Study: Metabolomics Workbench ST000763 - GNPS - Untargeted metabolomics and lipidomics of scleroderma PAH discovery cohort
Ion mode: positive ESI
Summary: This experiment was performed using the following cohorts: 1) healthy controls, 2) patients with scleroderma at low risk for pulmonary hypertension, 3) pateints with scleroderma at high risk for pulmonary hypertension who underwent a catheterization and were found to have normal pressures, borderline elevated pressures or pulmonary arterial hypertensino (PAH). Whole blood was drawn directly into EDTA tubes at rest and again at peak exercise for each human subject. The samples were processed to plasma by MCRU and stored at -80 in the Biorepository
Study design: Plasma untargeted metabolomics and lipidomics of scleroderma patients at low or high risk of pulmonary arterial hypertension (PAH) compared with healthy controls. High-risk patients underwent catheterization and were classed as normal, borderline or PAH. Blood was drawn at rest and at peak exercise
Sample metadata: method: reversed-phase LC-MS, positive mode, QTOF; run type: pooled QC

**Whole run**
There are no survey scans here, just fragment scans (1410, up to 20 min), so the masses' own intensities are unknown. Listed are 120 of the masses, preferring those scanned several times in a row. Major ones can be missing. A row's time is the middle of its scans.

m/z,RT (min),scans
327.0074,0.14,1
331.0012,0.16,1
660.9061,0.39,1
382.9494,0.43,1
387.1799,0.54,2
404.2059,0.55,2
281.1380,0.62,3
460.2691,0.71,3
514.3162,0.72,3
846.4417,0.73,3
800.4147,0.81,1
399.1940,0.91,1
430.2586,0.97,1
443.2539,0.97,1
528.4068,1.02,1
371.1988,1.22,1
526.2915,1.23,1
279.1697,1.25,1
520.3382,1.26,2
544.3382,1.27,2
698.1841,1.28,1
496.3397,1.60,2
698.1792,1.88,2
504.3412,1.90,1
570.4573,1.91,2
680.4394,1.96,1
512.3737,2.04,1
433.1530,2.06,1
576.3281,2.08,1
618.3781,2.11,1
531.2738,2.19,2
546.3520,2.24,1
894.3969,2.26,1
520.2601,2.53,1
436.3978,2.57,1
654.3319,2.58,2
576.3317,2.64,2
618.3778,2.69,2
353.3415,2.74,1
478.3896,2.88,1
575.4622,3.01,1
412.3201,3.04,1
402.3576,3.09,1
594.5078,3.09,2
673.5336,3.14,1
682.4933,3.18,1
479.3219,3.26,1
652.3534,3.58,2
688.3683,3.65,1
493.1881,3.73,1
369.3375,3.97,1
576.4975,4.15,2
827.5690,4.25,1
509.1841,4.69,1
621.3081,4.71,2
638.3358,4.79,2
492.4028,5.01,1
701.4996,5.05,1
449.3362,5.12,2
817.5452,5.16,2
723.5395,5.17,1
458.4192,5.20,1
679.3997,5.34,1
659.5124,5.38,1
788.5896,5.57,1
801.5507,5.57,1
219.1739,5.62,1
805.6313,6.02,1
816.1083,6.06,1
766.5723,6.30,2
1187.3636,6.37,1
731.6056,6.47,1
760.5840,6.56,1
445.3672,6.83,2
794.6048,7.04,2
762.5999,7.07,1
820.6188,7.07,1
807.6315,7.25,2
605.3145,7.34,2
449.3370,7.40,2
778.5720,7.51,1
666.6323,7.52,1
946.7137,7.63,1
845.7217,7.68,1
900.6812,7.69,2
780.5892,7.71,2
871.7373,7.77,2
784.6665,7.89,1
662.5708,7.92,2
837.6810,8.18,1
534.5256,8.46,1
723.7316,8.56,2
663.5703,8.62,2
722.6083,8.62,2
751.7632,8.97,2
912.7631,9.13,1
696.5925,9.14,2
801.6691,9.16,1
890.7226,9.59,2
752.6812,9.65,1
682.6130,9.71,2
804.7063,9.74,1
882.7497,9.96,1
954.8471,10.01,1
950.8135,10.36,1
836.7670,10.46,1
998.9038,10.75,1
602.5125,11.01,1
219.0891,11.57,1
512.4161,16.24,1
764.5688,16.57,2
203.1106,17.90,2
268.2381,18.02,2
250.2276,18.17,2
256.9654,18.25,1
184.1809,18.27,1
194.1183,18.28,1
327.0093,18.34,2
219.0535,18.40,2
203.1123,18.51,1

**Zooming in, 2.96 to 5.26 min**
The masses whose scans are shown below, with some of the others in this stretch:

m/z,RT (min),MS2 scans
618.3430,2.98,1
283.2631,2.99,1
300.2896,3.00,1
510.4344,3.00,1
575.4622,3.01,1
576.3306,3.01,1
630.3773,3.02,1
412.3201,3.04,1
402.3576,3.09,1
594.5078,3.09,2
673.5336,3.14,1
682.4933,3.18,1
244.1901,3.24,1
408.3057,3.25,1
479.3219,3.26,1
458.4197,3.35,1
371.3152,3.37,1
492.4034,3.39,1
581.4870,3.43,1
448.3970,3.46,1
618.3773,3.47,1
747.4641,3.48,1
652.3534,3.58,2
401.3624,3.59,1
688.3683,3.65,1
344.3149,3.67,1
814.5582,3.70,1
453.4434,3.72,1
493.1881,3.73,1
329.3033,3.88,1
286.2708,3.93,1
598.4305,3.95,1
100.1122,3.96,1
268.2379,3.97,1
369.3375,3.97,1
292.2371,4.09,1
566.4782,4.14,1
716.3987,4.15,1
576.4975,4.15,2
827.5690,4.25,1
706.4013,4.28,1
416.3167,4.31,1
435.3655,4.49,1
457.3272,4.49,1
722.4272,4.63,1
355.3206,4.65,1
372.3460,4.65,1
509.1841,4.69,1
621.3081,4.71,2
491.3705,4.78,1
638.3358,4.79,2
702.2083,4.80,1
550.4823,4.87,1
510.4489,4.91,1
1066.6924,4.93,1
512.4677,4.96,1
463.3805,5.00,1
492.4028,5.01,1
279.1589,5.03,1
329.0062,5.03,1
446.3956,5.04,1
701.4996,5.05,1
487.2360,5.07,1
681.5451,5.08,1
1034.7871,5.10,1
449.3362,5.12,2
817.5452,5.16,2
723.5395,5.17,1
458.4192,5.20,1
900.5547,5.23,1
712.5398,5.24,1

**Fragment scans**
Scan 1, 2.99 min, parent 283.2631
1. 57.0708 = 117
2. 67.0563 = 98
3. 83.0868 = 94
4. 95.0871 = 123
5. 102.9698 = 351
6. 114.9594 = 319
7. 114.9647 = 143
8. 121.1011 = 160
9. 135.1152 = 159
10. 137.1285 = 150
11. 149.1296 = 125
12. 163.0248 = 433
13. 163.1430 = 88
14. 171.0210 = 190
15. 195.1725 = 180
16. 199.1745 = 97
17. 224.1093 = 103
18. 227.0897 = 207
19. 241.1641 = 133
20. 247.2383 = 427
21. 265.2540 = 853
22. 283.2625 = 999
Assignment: The ion is C18H35O2+. May be an in-source fragment.

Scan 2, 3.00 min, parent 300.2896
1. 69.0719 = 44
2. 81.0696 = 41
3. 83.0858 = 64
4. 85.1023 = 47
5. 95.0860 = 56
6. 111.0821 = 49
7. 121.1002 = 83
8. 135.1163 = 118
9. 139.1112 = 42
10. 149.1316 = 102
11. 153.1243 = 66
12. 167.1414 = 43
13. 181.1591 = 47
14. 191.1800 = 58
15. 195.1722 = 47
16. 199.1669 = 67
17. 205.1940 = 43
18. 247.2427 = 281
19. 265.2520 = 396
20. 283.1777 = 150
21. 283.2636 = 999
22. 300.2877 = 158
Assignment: The ion is C18H38NO2+.
Annotated peaks: m/z 300.2877 C18H38NO2+ precursor; m/z 283.2636 C18H35O2+ (loss of NH3); m/z 265.2520 C18H33O+ (loss of H2O + NH3); m/z 247.2427 C18H31+ (loss of 2 H2O + NH3); m/z 139.1112 C9H15O+; m/z 135.1163 C10H15+; m/z 95.0860 C7H11+; m/z 85.1023 C6H13+; m/z 83.0858 C6H11+; m/z 81.0696 C6H9+

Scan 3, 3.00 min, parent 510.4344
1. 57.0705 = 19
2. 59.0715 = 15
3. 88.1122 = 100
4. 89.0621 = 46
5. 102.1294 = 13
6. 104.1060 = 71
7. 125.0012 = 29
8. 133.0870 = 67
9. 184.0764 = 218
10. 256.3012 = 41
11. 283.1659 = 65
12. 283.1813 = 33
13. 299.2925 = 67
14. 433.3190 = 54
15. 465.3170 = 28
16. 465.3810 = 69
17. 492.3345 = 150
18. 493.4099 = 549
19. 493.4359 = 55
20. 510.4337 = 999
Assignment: Precursor loses NH3 to 493.4099, C2H7N to 465.3810. By mass alone: 133.0870 C6H13O3+, 88.1122 C5H14N+.

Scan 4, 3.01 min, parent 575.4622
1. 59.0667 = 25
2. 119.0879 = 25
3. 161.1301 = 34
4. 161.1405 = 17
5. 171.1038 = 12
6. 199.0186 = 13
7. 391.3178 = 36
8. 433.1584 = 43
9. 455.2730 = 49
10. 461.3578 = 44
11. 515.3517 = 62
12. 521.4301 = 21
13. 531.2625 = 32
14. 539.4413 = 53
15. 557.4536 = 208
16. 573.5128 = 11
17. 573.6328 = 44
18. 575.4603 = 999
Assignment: Precursor loses H2O to 557.4536, 2 H2O to 539.4413, 3 H2O to 521.4301. By mass alone: 161.1405 C6H17N4O+. Formula candidates: C31H63N2O7+, score 0.41.

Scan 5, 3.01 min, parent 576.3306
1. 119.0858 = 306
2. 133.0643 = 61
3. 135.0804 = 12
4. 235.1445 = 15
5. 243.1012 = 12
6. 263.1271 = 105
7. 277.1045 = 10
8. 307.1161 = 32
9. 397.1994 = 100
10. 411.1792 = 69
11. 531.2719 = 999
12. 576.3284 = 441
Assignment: By mass alone: 119.0858 C9H11+. Formula candidates: C28H51NO9P+, score 0.17.

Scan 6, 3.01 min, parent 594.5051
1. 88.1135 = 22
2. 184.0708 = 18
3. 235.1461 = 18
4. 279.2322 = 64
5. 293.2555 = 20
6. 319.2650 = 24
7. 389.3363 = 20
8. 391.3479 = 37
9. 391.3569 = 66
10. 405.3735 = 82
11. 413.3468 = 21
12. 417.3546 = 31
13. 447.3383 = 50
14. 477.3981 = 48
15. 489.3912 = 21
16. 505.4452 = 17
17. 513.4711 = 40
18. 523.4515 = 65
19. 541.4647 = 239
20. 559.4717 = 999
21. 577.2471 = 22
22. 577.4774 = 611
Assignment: Likely formula C36H64O5 ([M+NH4]+, ion C36H68NO5+).
Annotated peaks: m/z 559.4717 C36H63O4+ (loss of H2O + NH3); m/z 541.4647 C36H61O3+ (loss of 2 H2O + NH3); m/z 523.4515 C36H59O2+; m/z 513.4711 C35H61O2+; m/z 405.3735 C27H49O2+; m/z 391.3569 C26H47O2+; m/z 279.2322 C18H31O2+

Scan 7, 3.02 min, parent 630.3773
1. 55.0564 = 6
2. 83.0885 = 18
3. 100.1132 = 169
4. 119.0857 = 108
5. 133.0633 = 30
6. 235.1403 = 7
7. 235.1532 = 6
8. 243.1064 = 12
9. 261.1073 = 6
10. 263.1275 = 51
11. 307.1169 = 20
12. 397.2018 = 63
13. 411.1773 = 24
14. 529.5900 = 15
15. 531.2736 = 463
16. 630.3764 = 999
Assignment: By mass alone: 119.0857 C9H11+, 100.1132 C6H14N+.

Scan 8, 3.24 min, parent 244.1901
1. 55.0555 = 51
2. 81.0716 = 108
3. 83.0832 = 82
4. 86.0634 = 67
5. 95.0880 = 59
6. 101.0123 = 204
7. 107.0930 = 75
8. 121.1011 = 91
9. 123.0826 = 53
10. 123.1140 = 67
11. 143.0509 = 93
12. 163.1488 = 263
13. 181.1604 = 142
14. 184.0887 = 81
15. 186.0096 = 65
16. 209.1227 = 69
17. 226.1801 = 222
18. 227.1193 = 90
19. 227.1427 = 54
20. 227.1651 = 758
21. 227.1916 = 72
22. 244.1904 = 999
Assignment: The ion is C13H26NO3+.
Annotated peaks: m/z 244.1904 C13H26NO3+ precursor; m/z 227.1651 C13H23O3+ (loss of NH3); m/z 226.1801 C13H24NO2+ (loss of H2O); m/z 163.1488 C12H19+; m/z 121.1011 C9H13+; m/z 55.0555 C4H7+

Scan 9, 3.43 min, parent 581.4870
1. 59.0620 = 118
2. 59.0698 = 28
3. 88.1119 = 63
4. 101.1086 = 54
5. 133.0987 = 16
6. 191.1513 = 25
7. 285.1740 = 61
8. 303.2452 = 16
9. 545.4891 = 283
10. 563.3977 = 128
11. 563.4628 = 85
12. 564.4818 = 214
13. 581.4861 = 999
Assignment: By mass alone: 101.1086 C5H13N2+, 88.1119 C5H14N+.

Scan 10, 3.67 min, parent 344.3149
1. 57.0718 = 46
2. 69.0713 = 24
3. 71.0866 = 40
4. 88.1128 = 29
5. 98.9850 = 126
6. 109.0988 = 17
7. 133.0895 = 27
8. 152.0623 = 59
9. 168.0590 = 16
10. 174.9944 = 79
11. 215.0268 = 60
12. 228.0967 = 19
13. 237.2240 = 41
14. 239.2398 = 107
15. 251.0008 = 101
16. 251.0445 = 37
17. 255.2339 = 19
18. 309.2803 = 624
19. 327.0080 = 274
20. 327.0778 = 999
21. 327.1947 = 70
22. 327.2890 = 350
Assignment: Precursor loses NH3 to 327.2890, H2O + NH3 to 309.2803.

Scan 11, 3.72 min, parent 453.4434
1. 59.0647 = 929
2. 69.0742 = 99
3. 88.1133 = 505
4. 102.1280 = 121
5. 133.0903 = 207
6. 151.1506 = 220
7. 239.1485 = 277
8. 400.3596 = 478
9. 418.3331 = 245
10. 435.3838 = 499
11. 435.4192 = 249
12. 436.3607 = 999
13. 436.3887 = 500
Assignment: By mass alone: 102.1280 C6H16N+, 88.1133 C5H14N+.

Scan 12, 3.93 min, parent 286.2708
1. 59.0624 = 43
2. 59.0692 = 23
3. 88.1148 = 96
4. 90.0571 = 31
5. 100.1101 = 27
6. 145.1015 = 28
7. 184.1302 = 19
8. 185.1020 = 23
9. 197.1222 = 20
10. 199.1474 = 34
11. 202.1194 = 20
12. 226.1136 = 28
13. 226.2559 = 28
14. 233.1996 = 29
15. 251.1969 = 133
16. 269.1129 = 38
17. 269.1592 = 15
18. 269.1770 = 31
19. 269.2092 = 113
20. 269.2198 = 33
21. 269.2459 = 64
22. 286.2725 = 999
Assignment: Precursor loses NH3 to 269.2459.

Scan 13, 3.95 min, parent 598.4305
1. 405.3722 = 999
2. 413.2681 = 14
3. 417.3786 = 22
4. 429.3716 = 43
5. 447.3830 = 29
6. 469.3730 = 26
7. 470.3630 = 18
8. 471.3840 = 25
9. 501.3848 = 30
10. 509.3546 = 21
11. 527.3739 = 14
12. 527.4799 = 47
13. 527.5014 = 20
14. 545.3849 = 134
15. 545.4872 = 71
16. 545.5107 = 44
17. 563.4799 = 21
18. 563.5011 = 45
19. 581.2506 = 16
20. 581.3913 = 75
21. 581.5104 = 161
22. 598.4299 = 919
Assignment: Likely formula C33H56O8 ([M+NH4]+, ion C33H60NO8+).
Structure candidates for C33H56O8 [M+NH4]+, most likely first: CCCCCCCCCCCCCCCCCCCCCc1cc(O)cc(OC2OC(C(=O)O)C(O)C(O)C2O)c1 (in silico) (21%); not listed (79%)
Annotated peaks: m/z 598.4299 C33H60NO8+ precursor; m/z 545.3849 C33H53O6+ (loss of 2 H2O + NH3); m/z 429.3716 C29H49O2+; m/z 405.3722 C27H49O2+

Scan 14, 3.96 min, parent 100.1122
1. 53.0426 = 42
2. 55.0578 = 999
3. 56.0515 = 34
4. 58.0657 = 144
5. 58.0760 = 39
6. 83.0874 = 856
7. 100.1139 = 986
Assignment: Precursor loses C3H6 to 58.0657. By mass alone: 58.0657 C3H8N+.

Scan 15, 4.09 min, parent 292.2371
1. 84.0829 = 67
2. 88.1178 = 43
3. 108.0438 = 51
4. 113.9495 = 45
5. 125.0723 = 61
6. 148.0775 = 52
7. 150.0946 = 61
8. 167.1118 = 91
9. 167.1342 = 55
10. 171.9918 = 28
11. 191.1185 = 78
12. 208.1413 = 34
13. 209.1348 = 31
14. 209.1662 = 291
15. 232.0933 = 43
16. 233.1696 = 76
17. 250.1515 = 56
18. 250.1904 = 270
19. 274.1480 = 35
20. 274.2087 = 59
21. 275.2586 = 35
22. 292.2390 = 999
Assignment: Precursor loses C3H6 to 250.1904.

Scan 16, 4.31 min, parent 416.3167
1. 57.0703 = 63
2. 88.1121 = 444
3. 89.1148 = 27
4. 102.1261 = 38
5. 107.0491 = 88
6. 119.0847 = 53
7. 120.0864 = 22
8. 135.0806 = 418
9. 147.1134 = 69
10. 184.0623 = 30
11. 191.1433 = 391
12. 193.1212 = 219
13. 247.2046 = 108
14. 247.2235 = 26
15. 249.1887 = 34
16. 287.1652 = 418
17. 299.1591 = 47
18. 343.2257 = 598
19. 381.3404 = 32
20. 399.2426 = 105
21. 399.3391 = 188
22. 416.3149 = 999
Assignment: The ion is C26H42NO3+.
Annotated peaks: m/z 416.3149 C26H42NO3+ precursor; m/z 343.2257 C22H31O3+ (loss of C4H11N); m/z 287.1652 C18H23O3+; m/z 247.2046 C17H27O+; m/z 191.1433 C13H19O+; m/z 135.0806 C9H11O+; m/z 119.0847 C9H11+; m/z 107.0491 C7H7O+; m/z 88.1121 C5H14N+; m/z 57.0703 C4H9+

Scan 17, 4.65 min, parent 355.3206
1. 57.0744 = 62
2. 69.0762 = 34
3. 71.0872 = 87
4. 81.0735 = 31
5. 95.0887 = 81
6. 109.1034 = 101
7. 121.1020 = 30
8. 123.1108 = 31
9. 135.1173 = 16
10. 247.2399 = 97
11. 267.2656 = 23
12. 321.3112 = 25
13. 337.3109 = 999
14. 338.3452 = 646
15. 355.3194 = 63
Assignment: The ion is C22H43O3+. This ion alone may not settle the call.
Annotated peaks: m/z 355.3194 C22H43O3+ precursor; m/z 337.3109 C22H41O2+ (loss of H2O)

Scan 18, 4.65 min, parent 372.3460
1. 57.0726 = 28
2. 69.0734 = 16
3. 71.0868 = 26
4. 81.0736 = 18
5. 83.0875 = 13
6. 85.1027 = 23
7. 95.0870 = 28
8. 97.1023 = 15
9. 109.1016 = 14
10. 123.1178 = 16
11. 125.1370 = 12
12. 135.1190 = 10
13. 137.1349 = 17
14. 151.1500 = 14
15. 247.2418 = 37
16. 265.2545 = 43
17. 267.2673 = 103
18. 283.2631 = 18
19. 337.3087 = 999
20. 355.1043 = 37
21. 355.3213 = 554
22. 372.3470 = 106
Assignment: The ion is C22H46NO3+.
Annotated peaks: m/z 372.3470 C22H46NO3+ precursor; m/z 355.3213 C22H43O3+ (loss of NH3); m/z 337.3087 C22H41O2+ (loss of H2O + NH3); m/z 267.2673 C18H35O+

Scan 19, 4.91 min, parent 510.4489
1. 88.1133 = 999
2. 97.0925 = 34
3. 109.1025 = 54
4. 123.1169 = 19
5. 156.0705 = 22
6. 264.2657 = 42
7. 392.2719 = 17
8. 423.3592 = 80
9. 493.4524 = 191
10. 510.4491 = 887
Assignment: By mass alone: 109.1025 C8H13+, 88.1133 C5H14N+. Formula candidates: C31H60NO4+, score 0.47.

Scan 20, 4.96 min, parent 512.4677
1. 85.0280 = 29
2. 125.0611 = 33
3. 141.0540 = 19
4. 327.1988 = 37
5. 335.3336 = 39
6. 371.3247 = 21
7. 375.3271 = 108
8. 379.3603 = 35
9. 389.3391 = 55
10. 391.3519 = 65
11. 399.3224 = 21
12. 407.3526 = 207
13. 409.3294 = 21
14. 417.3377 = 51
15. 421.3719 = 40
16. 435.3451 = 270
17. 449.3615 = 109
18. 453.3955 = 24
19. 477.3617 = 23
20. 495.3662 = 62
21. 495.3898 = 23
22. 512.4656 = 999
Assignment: By mass alone: 125.0611 C7H9O2+, 85.0280 C4H5O2+.

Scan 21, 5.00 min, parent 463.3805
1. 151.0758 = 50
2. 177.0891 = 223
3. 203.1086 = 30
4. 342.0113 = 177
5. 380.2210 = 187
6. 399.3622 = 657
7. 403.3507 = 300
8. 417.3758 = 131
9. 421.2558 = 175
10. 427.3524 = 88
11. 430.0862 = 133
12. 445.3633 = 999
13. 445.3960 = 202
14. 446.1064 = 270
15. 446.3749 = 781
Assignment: The ion is C29H51O4+. This scan alone may not settle the call.

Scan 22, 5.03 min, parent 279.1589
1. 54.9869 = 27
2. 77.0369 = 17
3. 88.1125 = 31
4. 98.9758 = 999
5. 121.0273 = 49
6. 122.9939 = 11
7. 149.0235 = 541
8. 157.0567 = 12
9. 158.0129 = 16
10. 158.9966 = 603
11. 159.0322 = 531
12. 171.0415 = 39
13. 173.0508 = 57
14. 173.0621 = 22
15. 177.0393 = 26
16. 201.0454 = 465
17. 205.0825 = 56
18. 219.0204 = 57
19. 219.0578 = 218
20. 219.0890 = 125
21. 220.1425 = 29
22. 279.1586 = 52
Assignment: Probably not a sample metabolite as such: calcium adduct ion, CaC10H27N2O4+.

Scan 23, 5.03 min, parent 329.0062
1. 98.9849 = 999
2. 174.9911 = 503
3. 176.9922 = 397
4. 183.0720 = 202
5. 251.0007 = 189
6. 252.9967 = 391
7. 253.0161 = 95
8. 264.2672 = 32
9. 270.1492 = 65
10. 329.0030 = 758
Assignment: Best ion formula, uncertain: C9H19Cl3O4P+. The selected precursor is its M+2 isotope peak.

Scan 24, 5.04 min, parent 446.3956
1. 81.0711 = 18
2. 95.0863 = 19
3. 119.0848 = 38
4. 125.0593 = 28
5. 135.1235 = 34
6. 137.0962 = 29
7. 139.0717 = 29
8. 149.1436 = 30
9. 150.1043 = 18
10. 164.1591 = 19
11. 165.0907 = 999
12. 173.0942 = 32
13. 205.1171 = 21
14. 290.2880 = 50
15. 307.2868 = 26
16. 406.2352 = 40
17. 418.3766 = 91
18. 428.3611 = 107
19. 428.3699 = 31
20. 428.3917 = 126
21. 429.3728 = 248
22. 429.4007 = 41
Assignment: Best ion formula, uncertain: C29H52NO2+.
Structure candidates for C29H51NO2 [M+H]+, most likely first: Cc1c(C)c2c(c(C)c1O)CCC(C)(CCCC(C)CCCC(C)CCCC(C)CN)O2 (in silico) (14%); not listed (86%)
Annotated peaks: m/z 429.3728 C29H49O2+ (loss of NH3); m/z 428.3917 C29H50NO+ (loss of H2O); m/z 165.0907 C10H13O2+

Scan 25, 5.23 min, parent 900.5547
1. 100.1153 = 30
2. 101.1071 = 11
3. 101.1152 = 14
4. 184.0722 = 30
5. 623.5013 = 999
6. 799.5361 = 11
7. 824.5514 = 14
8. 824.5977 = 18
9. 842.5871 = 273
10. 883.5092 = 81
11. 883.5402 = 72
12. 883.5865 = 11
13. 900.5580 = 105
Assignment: Fragments are those of a phosphatidylinositol. Mass fits PI 38:6, C47H79O13P, as [M+NH4]+.
Annotated peaks: m/z 900.5580 C47H83NO13P+ precursor; m/z 883.5402 C47H80O13P+ (loss of NH3)

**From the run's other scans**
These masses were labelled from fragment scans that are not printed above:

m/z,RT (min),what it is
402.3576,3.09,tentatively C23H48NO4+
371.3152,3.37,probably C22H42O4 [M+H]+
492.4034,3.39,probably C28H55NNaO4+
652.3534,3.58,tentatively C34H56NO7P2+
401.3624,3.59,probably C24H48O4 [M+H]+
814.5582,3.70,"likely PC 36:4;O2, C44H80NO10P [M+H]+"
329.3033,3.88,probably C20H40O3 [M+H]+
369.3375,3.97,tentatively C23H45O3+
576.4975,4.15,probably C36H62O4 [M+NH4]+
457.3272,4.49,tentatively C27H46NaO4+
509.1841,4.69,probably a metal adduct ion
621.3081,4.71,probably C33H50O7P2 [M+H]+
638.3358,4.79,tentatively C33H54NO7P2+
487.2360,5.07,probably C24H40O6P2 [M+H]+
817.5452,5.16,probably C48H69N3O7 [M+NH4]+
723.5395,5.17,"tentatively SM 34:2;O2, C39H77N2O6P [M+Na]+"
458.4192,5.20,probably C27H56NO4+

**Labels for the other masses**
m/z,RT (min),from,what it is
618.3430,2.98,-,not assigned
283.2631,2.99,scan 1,probably C18H35O2+
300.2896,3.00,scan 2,C18H38NO2+
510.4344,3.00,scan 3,not assigned
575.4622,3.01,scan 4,not assigned
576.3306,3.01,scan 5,not assigned
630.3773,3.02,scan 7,not assigned
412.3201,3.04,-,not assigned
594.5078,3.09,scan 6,probably C36H64O5 [M+NH4]+
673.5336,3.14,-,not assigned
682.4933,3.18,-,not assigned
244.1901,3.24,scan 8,C13H26NO3+
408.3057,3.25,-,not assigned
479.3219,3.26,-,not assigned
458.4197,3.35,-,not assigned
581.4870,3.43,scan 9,not assigned
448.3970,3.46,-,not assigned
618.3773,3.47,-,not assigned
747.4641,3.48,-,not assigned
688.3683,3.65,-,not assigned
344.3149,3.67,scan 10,not assigned
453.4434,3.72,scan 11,not assigned
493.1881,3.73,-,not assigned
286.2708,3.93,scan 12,not assigned
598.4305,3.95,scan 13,probably C33H56O8 [M+NH4]+
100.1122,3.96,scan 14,not assigned
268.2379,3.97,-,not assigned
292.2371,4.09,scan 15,not assigned
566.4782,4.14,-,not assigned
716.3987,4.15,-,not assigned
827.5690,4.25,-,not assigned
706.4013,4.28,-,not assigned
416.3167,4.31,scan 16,C26H42NO3+
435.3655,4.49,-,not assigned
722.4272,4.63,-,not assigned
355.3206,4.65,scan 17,probably C22H43O3+
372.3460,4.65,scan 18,C22H46NO3+
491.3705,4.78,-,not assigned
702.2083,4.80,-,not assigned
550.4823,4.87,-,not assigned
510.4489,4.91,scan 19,not assigned
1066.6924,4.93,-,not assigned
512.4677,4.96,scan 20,not assigned
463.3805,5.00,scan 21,probably C29H51O4+
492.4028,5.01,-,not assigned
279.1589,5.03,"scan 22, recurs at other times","probably a calcium adduct ion (perhaps background, or a peak's tail)"
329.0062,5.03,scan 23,perhaps an isotope peak of C9H19Cl3O4P+
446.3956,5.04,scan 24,tentatively C29H52NO2+
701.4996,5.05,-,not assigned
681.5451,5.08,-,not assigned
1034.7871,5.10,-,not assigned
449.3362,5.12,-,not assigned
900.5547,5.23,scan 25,"PI 38:6, C47H79O13P [M+NH4]+"
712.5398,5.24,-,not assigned